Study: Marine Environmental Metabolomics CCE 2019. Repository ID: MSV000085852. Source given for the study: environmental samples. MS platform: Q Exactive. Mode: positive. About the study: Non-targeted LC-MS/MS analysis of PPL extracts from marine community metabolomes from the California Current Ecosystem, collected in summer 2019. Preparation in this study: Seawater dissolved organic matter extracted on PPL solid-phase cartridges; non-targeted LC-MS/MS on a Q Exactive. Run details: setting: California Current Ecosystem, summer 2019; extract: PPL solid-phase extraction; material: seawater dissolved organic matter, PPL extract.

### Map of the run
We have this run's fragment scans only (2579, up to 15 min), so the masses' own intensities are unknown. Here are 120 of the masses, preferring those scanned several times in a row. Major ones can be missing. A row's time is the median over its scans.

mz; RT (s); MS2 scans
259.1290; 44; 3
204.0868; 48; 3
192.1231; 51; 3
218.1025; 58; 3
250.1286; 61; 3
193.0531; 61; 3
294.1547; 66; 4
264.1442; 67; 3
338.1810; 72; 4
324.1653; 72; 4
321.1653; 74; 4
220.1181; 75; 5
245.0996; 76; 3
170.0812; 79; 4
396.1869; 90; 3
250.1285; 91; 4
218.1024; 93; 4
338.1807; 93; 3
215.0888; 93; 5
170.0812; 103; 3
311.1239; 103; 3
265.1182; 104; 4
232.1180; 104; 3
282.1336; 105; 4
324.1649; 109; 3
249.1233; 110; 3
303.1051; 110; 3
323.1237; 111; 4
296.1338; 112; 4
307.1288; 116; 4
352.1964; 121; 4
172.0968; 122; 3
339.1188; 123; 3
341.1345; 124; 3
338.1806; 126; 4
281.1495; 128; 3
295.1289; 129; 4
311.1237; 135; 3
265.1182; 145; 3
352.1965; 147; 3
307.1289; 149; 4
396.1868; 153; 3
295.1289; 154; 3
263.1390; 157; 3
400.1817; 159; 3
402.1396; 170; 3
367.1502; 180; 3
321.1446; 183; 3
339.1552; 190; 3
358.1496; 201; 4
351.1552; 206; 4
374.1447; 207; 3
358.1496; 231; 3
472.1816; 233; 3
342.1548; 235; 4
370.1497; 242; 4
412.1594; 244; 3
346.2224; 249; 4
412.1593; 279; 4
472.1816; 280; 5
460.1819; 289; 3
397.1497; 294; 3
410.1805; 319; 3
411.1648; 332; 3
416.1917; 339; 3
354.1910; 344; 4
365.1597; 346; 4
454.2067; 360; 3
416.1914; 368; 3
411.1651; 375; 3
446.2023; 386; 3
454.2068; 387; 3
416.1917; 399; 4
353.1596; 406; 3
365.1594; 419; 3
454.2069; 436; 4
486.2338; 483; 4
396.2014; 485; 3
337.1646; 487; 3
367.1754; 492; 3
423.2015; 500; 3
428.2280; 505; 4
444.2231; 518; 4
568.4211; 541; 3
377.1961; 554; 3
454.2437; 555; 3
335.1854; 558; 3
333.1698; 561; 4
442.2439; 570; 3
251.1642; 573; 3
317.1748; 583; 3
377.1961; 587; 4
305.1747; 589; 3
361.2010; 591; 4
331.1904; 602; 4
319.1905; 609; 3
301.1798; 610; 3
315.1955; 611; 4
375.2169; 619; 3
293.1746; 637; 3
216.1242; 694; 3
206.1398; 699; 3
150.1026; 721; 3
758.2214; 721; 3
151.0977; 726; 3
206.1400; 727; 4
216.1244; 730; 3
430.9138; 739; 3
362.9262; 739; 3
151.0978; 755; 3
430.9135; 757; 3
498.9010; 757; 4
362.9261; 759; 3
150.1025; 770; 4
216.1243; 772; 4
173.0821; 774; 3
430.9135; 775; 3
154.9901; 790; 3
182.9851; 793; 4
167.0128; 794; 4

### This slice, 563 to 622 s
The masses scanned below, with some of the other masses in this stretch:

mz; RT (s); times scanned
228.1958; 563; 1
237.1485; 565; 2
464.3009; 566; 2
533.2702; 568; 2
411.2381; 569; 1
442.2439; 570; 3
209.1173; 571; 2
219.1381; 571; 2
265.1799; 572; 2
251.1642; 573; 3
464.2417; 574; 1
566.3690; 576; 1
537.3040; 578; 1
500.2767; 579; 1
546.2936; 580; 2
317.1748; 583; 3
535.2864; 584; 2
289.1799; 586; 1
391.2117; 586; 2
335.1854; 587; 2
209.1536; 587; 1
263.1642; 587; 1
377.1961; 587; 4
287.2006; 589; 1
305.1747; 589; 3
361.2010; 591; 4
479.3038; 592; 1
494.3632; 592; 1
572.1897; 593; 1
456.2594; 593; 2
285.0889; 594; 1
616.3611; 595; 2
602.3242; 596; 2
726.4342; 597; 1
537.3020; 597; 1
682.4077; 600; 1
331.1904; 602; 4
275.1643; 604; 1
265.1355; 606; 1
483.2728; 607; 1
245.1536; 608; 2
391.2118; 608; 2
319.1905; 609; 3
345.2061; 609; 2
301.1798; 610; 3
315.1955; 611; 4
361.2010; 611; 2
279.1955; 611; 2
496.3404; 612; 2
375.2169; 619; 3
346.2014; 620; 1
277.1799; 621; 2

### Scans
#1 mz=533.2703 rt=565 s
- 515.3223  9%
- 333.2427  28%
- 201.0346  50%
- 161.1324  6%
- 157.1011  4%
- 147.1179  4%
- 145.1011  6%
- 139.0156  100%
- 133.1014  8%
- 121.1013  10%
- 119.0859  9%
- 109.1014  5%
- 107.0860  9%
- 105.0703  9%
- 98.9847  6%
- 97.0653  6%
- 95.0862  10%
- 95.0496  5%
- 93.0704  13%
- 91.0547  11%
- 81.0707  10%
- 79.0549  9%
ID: Small ions: 161.1324 C12H17+, 133.1014 C10H13+, 121.1013 C9H13+, 119.0859 C9H11+, 107.0860 C8H11+, 105.0703 C8H9+, 97.0653 C6H9O+, 95.0862 C7H11+, 95.0496 C6H7O+, 93.0704 C7H9+, 91.0547 C7H7+, 79.0549 C6H7+. Ranked ion formulas (unconfirmed): C27H42NaO9+ 0.11.

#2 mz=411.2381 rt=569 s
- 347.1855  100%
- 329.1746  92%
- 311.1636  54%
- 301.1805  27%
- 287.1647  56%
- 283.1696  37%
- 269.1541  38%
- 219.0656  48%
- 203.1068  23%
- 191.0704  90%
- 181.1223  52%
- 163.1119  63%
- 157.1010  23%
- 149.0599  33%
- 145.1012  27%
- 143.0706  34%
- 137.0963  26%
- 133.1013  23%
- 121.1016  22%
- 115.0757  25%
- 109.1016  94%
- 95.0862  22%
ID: Ranked ion formulas (unconfirmed): C22H35O7+ 0.60. The first would be C22H34O7 as [M+H]+. Assuming C22H35O7+: fragment formulas: 347.1855 C20H27O5+, 329.1746 C20H25O4+, 301.1805 C19H25O3+, 283.1696 C19H23O2+, 219.0656 C12H11O4+, 203.1068 C13H15O2+, 191.0704 C11H11O3+, 181.1223 C11H17O2+, 163.1119 C11H15O+, 157.1010 C12H13+, 149.0599 C9H9O2+, 143.0706 C7H11O3+, 137.0963 C9H13O+, 133.1013 C10H13+, 121.1016 C9H13+, 115.0757 C6H11O2+, 109.1016 C8H13+, 95.0862 C7H11+.

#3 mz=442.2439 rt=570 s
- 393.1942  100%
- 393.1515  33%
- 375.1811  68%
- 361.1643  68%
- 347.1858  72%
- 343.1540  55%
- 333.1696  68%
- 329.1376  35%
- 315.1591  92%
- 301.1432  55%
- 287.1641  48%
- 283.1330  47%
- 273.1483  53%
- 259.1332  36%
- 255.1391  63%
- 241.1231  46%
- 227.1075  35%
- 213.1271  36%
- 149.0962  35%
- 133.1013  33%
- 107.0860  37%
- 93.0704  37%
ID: Ion C22H36NO8+, likely [M+NH4]+ of C22H32O8; structure open.
Annotated peaks:
m/z 375.1811 C21H27O6+
m/z 361.1643 C20H25O6+
m/z 347.1858 C20H27O5+
m/z 343.1540 C20H23O5+
m/z 333.1696 C19H25O5+
m/z 315.1591 C19H23O4+
m/z 241.1231 C16H17O2+
m/z 227.1075 C15H15O2+
m/z 213.1271 C15H17O+
m/z 149.0962 C10H13O+
m/z 133.1013 C10H13+
m/z 107.0860 C8H11+
m/z 93.0704 C7H9+

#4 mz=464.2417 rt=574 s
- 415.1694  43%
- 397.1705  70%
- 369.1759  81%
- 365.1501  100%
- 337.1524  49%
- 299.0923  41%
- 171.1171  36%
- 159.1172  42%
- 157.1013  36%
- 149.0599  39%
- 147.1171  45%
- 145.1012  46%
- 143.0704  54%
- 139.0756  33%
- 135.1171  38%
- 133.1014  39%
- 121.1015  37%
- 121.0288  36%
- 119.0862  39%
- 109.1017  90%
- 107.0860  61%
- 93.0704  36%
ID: Small ions: 171.1171 C13H15+, 159.1172 C12H15+, 157.1013 C12H13+, 147.1171 C11H15+, 143.0704 C7H11O3+, 135.1171 C10H15+, 133.1014 C10H13+, 121.1015 C9H13+, 119.0862 C9H11+, 109.1017 C8H13+, 107.0860 C8H11+, 93.0704 C7H9+.

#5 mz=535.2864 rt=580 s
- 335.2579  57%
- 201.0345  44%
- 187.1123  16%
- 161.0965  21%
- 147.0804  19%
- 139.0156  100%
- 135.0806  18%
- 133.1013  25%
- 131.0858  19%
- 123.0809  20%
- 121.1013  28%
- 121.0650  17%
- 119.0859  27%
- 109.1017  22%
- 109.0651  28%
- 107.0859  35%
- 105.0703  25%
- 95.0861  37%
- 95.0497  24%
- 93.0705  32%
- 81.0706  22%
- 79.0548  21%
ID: Tentative composition C27H44NaO9+. This ion alone may not settle the call.
Annotated peaks:
m/z 335.2579 C21H35O3+
m/z 187.1123 C13H15O+
m/z 161.0965 C11H13O+
m/z 147.0804 C10H11O+
m/z 135.0806 C9H11O+
m/z 133.1013 C10H13+
m/z 131.0858 C10H11+
m/z 123.0809 C8H11O+
m/z 121.1013 C9H13+
m/z 121.0650 C8H9O+
m/z 119.0859 C9H11+
m/z 109.1017 C8H13+
m/z 109.0651 C7H9O+
m/z 107.0859 C8H11+
m/z 105.0703 C8H9+
m/z 95.0861 C7H11+
m/z 95.0497 C6H7O+
m/z 93.0705 C7H9+
m/z 81.0706 C6H9+
m/z 79.0548 C6H7+

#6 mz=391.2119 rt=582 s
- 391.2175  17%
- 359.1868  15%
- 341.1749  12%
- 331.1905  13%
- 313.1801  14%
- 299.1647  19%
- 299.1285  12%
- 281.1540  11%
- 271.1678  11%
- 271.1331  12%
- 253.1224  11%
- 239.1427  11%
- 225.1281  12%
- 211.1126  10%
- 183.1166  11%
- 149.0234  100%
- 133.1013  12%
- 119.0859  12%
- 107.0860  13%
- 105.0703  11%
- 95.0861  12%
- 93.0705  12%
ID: Ion C22H31O6+, likely [M+H]+ of C22H30O6; structure open.
Annotated peaks:
m/z 359.1868 C21H27O5+ (loss of CH4O)
m/z 341.1749 C21H25O4+
m/z 331.1905 C20H27O4+ (loss of C2H4O2)
m/z 313.1801 C20H25O3+ (loss of C2H6O3)
m/z 299.1647 C19H23O3+ (loss of C3H8O3)
m/z 281.1540 C19H21O2+
m/z 271.1331 C17H19O3+
m/z 239.1427 C17H19O+
m/z 225.1281 C16H17O+
m/z 211.1126 C15H15O+
m/z 183.1166 C14H15+
m/z 149.0234 C8H5O3+
m/z 133.1013 C10H13+
m/z 119.0859 C9H11+
m/z 107.0860 C8H11+
m/z 105.0703 C8H9+
m/z 95.0861 C7H11+
m/z 93.0705 C7H9+

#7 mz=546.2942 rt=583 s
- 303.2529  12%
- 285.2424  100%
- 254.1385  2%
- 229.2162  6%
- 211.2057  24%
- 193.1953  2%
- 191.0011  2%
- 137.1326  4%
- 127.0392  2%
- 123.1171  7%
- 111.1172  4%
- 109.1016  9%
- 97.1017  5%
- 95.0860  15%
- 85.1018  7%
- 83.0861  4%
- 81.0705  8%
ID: Tentatively the lipid SQMG 14:0 (C23H44O11S, [M+NH4]+).
Annotated peaks:
m/z 303.2529 C17H35O4+
m/z 285.2424 C17H33O3+
m/z 229.2162 C14H29O2+
m/z 211.2057 C14H27O+
m/z 123.1171 C9H15+
m/z 111.1172 C8H15+
m/z 109.1016 C8H13+
m/z 97.1017 C7H13+
m/z 95.0860 C7H11+
m/z 85.1018 C6H13+
m/z 81.0705 C6H9+

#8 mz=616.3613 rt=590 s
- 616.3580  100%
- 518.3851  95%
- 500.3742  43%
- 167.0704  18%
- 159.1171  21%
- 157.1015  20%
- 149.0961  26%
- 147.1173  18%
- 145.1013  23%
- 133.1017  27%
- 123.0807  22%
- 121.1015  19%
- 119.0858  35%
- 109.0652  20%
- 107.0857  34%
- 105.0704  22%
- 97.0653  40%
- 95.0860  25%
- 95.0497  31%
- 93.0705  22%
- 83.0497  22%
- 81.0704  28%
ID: Mass differences fit H3PO4 to 518.3851. Ranked ion formulas (unconfirmed): C31H55NO9P+ 0.59. The first would be C31H54NO9P as [M+H]+. Assuming C31H55NO9P+: peaks explained: 518.3851 C31H52NO5+, 167.0704 C9H11O3+, 159.1171 C12H15+, 157.1015 C12H13+, 149.0961 C10H13O+, 147.1173 C11H15+, 133.1017 C10H13+, 123.0807 C8H11O+, 121.1015 C9H13+, 119.0858 C9H11+, 109.0652 C7H9O+, 107.0857 C8H11+, 105.0704 C8H9+, 97.0653 C6H9O+, 95.0860 C7H11+, 95.0497 C6H7O+, 93.0705 C7H9+, 83.0497 C5H7O+, 81.0704 C6H9+.

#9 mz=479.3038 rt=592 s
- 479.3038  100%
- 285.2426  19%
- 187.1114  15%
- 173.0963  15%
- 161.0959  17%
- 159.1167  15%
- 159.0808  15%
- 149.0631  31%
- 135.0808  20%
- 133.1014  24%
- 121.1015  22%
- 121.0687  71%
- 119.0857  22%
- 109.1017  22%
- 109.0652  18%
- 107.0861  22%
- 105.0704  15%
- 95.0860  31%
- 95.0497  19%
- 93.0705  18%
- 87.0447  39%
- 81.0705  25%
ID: Small ions: 135.0808 C9H11O+, 133.1014 C10H13+, 121.1015 C9H13+, 119.0857 C9H11+, 109.1017 C8H13+, 109.0652 C7H9O+, 107.0861 C8H11+, 105.0704 C8H9+, 95.0860 C7H11+, 95.0497 C6H7O+, 93.0705 C7H9+, 87.0447 C4H7O2+, 81.0705 C6H9+. Ranked ion formulas (unconfirmed): C24H47O7S+ 0.34.

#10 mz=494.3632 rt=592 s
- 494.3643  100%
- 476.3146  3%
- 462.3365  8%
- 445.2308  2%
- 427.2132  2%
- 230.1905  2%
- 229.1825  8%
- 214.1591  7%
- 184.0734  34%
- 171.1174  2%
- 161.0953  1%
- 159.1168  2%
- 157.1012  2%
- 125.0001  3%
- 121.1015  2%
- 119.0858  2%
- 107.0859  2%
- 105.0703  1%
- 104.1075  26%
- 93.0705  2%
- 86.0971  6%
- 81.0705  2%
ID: Small ions: 121.1015 C9H13+, 119.0858 C9H11+, 107.0859 C8H11+, 104.1075 C5H14NO+, 93.0705 C7H9+, 86.0971 C5H12N+, 81.0705 C6H9+. Often a marker: 104.1075 (choline); isomers are possible.

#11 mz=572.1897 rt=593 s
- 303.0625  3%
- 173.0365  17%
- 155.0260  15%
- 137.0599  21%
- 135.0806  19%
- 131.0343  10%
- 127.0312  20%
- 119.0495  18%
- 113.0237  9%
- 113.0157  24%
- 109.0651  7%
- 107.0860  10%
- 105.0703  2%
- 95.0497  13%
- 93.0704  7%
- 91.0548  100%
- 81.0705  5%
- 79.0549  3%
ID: Small ions: 135.0806 C9H11O+, 131.0343 C5H7O4+, 113.0237 C5H5O3+, 109.0651 C7H9O+, 107.0860 C8H11+, 95.0497 C6H7O+, 93.0704 C7H9+, 91.0548 C7H7+, 81.0705 C6H9+. Often a marker: 91.0548 (benzyl or tropylium); isomers are possible. Ranked ion formulas (unconfirmed): C25H35NO12P+ 0.10.

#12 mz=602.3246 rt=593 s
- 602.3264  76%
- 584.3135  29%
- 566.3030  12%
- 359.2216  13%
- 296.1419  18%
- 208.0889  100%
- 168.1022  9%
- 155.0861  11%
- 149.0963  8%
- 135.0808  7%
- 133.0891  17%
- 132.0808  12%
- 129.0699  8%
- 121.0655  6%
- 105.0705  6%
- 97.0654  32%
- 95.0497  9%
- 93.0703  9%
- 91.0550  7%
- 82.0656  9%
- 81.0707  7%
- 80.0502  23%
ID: Ranked ion formulas (unconfirmed): C33H49NO7P+ 0.79; C34H49ClNO6+ 0.16. The first would be C33H48NO7P as [M+H]+. Assuming C33H49NO7P+: fragments: 584.3135 C33H47NO6P+, 566.3030 C33H45NO5P+, 359.2216 C22H31O4+, 296.1419 C15H23NO3P+, 168.1022 C9H14NO2+, 155.0861 C12H11+, 149.0963 C10H13O+, 135.0808 C9H11O+, 132.0808 C9H10N+, 129.0699 C10H9+, 121.0655 C8H9O+, 105.0705 C8H9+, 97.0654 C6H9O+, 95.0497 C6H7O+, 93.0703 C7H9+, 91.0550 C7H7+, 82.0656 C5H8N+, 81.0707 C6H9+, 80.0502 C5H6N+.

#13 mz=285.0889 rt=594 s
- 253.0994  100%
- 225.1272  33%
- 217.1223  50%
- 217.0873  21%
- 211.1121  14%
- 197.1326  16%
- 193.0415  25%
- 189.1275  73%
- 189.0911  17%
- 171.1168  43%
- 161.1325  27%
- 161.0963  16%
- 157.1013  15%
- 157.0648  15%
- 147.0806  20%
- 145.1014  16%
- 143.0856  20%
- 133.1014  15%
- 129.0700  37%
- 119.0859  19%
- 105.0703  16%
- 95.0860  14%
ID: Reads as calcium adduct ion (CaC11H19NO5+).

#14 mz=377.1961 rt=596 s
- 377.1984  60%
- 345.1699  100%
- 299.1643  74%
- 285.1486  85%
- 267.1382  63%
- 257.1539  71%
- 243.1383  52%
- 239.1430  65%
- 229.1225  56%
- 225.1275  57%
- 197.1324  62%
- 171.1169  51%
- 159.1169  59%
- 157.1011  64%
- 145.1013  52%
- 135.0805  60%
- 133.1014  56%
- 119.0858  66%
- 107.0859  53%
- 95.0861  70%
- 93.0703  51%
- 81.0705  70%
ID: Ion C21H29O6+, likely [M+H]+ of C21H28O6; structure open. Likely class: Prenol lipids.
Annotated peaks:
m/z 377.1984 C21H29O6+ (precursor)
m/z 345.1699 C20H25O5+ (loss of CH4O)
m/z 299.1643 C19H23O3+ (loss of C2H6O3)
m/z 285.1486 C18H21O3+ (loss of C3H8O3)
m/z 267.1382 C18H19O2+
m/z 257.1539 C17H21O2+
m/z 243.1383 C16H19O2+
m/z 239.1430 C17H19O+
m/z 229.1225 C15H17O2+
m/z 225.1275 C16H17O+
m/z 197.1324 C15H17+
m/z 171.1169 C13H15+
m/z 159.1169 C12H15+
m/z 157.1011 C12H13+
m/z 135.0805 C9H11O+
m/z 133.1014 C10H13+
m/z 119.0858 C9H11+
m/z 107.0859 C8H11+
m/z 95.0861 C7H11+
m/z 93.0703 C7H9+
m/z 81.0705 C6H9+

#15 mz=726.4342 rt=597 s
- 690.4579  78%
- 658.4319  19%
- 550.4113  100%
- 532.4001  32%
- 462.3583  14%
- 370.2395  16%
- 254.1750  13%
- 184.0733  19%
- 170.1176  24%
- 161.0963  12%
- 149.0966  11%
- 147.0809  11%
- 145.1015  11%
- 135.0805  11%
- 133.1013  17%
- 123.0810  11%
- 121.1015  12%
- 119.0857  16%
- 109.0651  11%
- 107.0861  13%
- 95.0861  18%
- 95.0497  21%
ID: Mass differences fit HCl to 690.4579. Small ions: 170.1176 C9H16NO2+, 149.0966 C10H13O+, 135.0805 C9H11O+, 133.1013 C10H13+, 123.0810 C8H11O+, 121.1015 C9H13+, 119.0857 C9H11+, 109.0651 C7H9O+, 107.0861 C8H11+, 95.0861 C7H11+, 95.0497 C6H7O+.

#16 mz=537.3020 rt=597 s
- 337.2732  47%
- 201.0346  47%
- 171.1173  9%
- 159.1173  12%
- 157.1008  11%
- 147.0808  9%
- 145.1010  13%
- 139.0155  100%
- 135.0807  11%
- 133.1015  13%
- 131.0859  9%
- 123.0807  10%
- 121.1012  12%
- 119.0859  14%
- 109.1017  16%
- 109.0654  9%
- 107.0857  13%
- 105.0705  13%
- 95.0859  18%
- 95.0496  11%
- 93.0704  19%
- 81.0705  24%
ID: Small ions: 171.1173 C13H15+, 159.1173 C12H15+, 135.0807 C9H11O+, 133.1015 C10H13+, 131.0859 C10H11+, 123.0807 C8H11O+, 121.1012 C9H13+, 119.0859 C9H11+, 109.1017 C8H13+, 109.0654 C7H9O+, 107.0857 C8H11+, 105.0705 C8H9+, 95.0859 C7H11+, 95.0496 C6H7O+, 93.0704 C7H9+, 81.0705 C6H9+.

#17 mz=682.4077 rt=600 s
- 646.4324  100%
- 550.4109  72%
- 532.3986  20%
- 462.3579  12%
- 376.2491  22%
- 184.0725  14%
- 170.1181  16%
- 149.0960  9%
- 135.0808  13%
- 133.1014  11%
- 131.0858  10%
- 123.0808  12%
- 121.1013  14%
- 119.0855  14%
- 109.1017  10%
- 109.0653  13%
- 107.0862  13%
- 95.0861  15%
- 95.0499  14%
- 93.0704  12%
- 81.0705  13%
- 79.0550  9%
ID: Mass differences fit HCl to 646.4324. Small ions: 170.1181 C9H16NO2+, 149.0960 C10H13O+, 135.0808 C9H11O+, 133.1014 C10H13+, 131.0858 C10H11+, 123.0808 C8H11O+, 121.1013 C9H13+, 119.0855 C9H11+, 109.1017 C8H13+, 109.0653 C7H9O+, 107.0862 C8H11+, 95.0861 C7H11+, 95.0499 C6H7O+, 93.0704 C7H9+, 81.0705 C6H9+.

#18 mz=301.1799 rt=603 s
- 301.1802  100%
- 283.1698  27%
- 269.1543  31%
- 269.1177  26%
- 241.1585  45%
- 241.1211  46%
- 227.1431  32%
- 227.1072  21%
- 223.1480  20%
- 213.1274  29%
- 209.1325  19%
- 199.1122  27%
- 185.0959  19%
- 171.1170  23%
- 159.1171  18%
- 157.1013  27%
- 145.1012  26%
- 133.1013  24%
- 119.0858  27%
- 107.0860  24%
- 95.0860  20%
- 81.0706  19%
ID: Composition C19H25O3+; not identified further.
Annotated peaks:
m/z 301.1802 C19H25O3+ (precursor)
m/z 283.1698 C19H23O2+ (loss of H2O)
m/z 269.1543 C18H21O2+ (loss of CH4O)
m/z 241.1585 C17H21O+ (loss of C2H4O2)
m/z 227.1431 C16H19O+ (loss of C3H6O2)
m/z 227.1072 C15H15O2+ (loss of C4H10O)
m/z 223.1480 C17H19+ (loss of C2H6O3)
m/z 213.1274 C15H17O+ (loss of C4H8O2)
m/z 209.1325 C16H17+ (loss of C3H8O3)
m/z 199.1122 C14H15O+
m/z 185.0959 C13H13O+
m/z 171.1170 C13H15+
m/z 159.1171 C12H15+
m/z 157.1013 C12H13+
m/z 133.1013 C10H13+
m/z 119.0858 C9H11+
m/z 107.0860 C8H11+
m/z 95.0860 C7H11+
m/z 81.0706 C6H9+

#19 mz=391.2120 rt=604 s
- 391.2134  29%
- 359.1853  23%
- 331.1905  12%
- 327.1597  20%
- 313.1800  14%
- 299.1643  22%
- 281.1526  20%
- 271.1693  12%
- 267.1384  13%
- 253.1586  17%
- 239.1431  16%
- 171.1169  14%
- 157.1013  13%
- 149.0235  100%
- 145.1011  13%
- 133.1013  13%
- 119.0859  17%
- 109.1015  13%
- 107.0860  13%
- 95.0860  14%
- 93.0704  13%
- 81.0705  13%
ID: Ion C22H31O6+, likely [M+H]+ of C22H30O6; structure open.
Annotated peaks:
m/z 391.2134 C22H31O6+ (precursor)
m/z 359.1853 C21H27O5+ (loss of CH4O)
m/z 331.1905 C20H27O4+ (loss of C2H4O2)
m/z 327.1597 C20H23O4+
m/z 313.1800 C20H25O3+ (loss of C2H6O3)
m/z 299.1643 C19H23O3+ (loss of C3H8O3)
m/z 271.1693 C18H23O2+
m/z 253.1586 C18H21O+
m/z 239.1431 C17H19O+
m/z 171.1169 C13H15+
m/z 157.1013 C12H13+
m/z 149.0235 C8H5O3+
m/z 133.1013 C10H13+
m/z 119.0859 C9H11+
m/z 109.1015 C8H13+
m/z 107.0860 C8H11+
m/z 95.0860 C7H11+
m/z 93.0704 C7H9+
m/z 81.0705 C6H9+

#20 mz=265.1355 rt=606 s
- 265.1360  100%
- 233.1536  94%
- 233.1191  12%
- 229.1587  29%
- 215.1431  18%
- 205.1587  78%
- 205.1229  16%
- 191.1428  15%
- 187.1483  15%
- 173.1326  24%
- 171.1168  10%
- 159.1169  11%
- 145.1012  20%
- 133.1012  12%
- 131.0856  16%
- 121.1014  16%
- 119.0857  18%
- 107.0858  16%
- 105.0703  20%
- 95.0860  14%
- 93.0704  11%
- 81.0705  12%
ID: Mass differences fit HCl to 229.1587. Small ions: 173.1326 C13H17+, 171.1168 C13H15+, 159.1169 C12H15+, 133.1012 C10H13+, 131.0856 C10H11+, 121.1014 C9H13+, 119.0857 C9H11+, 107.0858 C8H11+, 105.0703 C8H9+, 95.0860 C7H11+, 93.0704 C7H9+, 81.0705 C6H9+.

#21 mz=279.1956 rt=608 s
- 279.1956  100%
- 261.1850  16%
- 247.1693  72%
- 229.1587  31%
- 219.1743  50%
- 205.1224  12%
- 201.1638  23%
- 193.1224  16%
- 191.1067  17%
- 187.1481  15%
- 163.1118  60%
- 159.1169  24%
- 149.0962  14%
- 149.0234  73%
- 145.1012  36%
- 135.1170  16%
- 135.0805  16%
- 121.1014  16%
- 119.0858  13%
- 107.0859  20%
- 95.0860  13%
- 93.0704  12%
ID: Composition C17H27O3+; not identified further.
Annotated peaks:
m/z 279.1956 C17H27O3+ (precursor)
m/z 261.1850 C17H25O2+ (loss of H2O)
m/z 247.1693 C16H23O2+ (loss of CH4O)
m/z 229.1587 C16H21O+
m/z 219.1743 C15H23O+ (loss of C2H4O2)
m/z 205.1224 C13H17O2+ (loss of C4H10O)
m/z 201.1638 C15H21+ (loss of C2H6O3)
m/z 193.1224 C12H17O2+ (loss of C5H10O)
m/z 191.1067 C12H15O2+ (loss of C5H12O)
m/z 187.1481 C14H19+ (loss of C3H8O3)
m/z 163.1118 C11H15O+
m/z 159.1169 C12H15+
m/z 149.0962 C10H13O+
m/z 135.1170 C10H15+
m/z 135.0805 C9H11O+
m/z 121.1014 C9H13+
m/z 119.0858 C9H11+
m/z 107.0859 C8H11+
m/z 95.0860 C7H11+
m/z 93.0704 C7H9+

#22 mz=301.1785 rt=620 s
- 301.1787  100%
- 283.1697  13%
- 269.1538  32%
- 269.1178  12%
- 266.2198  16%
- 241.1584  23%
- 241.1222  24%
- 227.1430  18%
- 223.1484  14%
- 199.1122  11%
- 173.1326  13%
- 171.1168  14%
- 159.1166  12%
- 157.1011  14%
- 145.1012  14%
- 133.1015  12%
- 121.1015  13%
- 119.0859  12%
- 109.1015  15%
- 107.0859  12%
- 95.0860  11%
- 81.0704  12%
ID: Mass differences fit H2O to 283.1697, CH4O to 269.1538, C2H4O2 to 241.1584. Small ions: 173.1326 C13H17+, 171.1168 C13H15+, 157.1011 C12H13+, 133.1015 C10H13+, 121.1015 C9H13+, 119.0859 C9H11+, 109.1015 C8H13+, 107.0859 C8H11+, 95.0860 C7H11+, 81.0704 C6H9+.

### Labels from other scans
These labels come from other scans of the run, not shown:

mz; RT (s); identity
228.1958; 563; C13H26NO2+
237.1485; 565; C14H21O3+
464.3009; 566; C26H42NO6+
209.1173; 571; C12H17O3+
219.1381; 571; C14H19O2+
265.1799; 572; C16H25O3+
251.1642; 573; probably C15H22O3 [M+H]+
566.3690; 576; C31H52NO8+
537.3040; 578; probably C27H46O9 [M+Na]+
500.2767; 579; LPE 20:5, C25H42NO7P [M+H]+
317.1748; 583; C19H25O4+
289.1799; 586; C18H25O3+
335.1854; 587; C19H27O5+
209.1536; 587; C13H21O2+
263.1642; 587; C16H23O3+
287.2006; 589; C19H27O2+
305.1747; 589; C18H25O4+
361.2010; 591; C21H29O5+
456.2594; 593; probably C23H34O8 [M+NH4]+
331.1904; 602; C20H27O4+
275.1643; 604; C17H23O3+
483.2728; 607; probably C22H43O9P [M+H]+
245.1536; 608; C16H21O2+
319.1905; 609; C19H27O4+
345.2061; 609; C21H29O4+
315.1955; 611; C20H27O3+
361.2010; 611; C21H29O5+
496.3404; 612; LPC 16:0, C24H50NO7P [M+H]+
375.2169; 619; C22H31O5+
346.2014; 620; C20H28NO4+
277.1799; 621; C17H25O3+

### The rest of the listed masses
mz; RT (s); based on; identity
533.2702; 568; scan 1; not assigned
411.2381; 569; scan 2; not assigned
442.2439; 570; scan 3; probably C22H32O8 [M+NH4]+
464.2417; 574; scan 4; not assigned
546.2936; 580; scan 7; tentatively SQMG 14:0, C23H44O11S [M+NH4]+
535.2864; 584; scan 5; tentatively C27H44NaO9+
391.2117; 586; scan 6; probably C22H30O6 [M+H]+
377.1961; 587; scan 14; probably C21H28O6 [M+H]+
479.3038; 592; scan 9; not assigned
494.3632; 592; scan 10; not assigned
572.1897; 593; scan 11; not assigned
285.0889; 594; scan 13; probably a calcium adduct ion
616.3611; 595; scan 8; not assigned
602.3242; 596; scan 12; not assigned
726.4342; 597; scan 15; not assigned
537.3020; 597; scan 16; not assigned
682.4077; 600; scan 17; not assigned
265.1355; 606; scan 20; not assigned
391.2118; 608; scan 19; probably C22H30O6 [M+H]+
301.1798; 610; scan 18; C19H25O3+
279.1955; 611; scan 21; C17H27O3+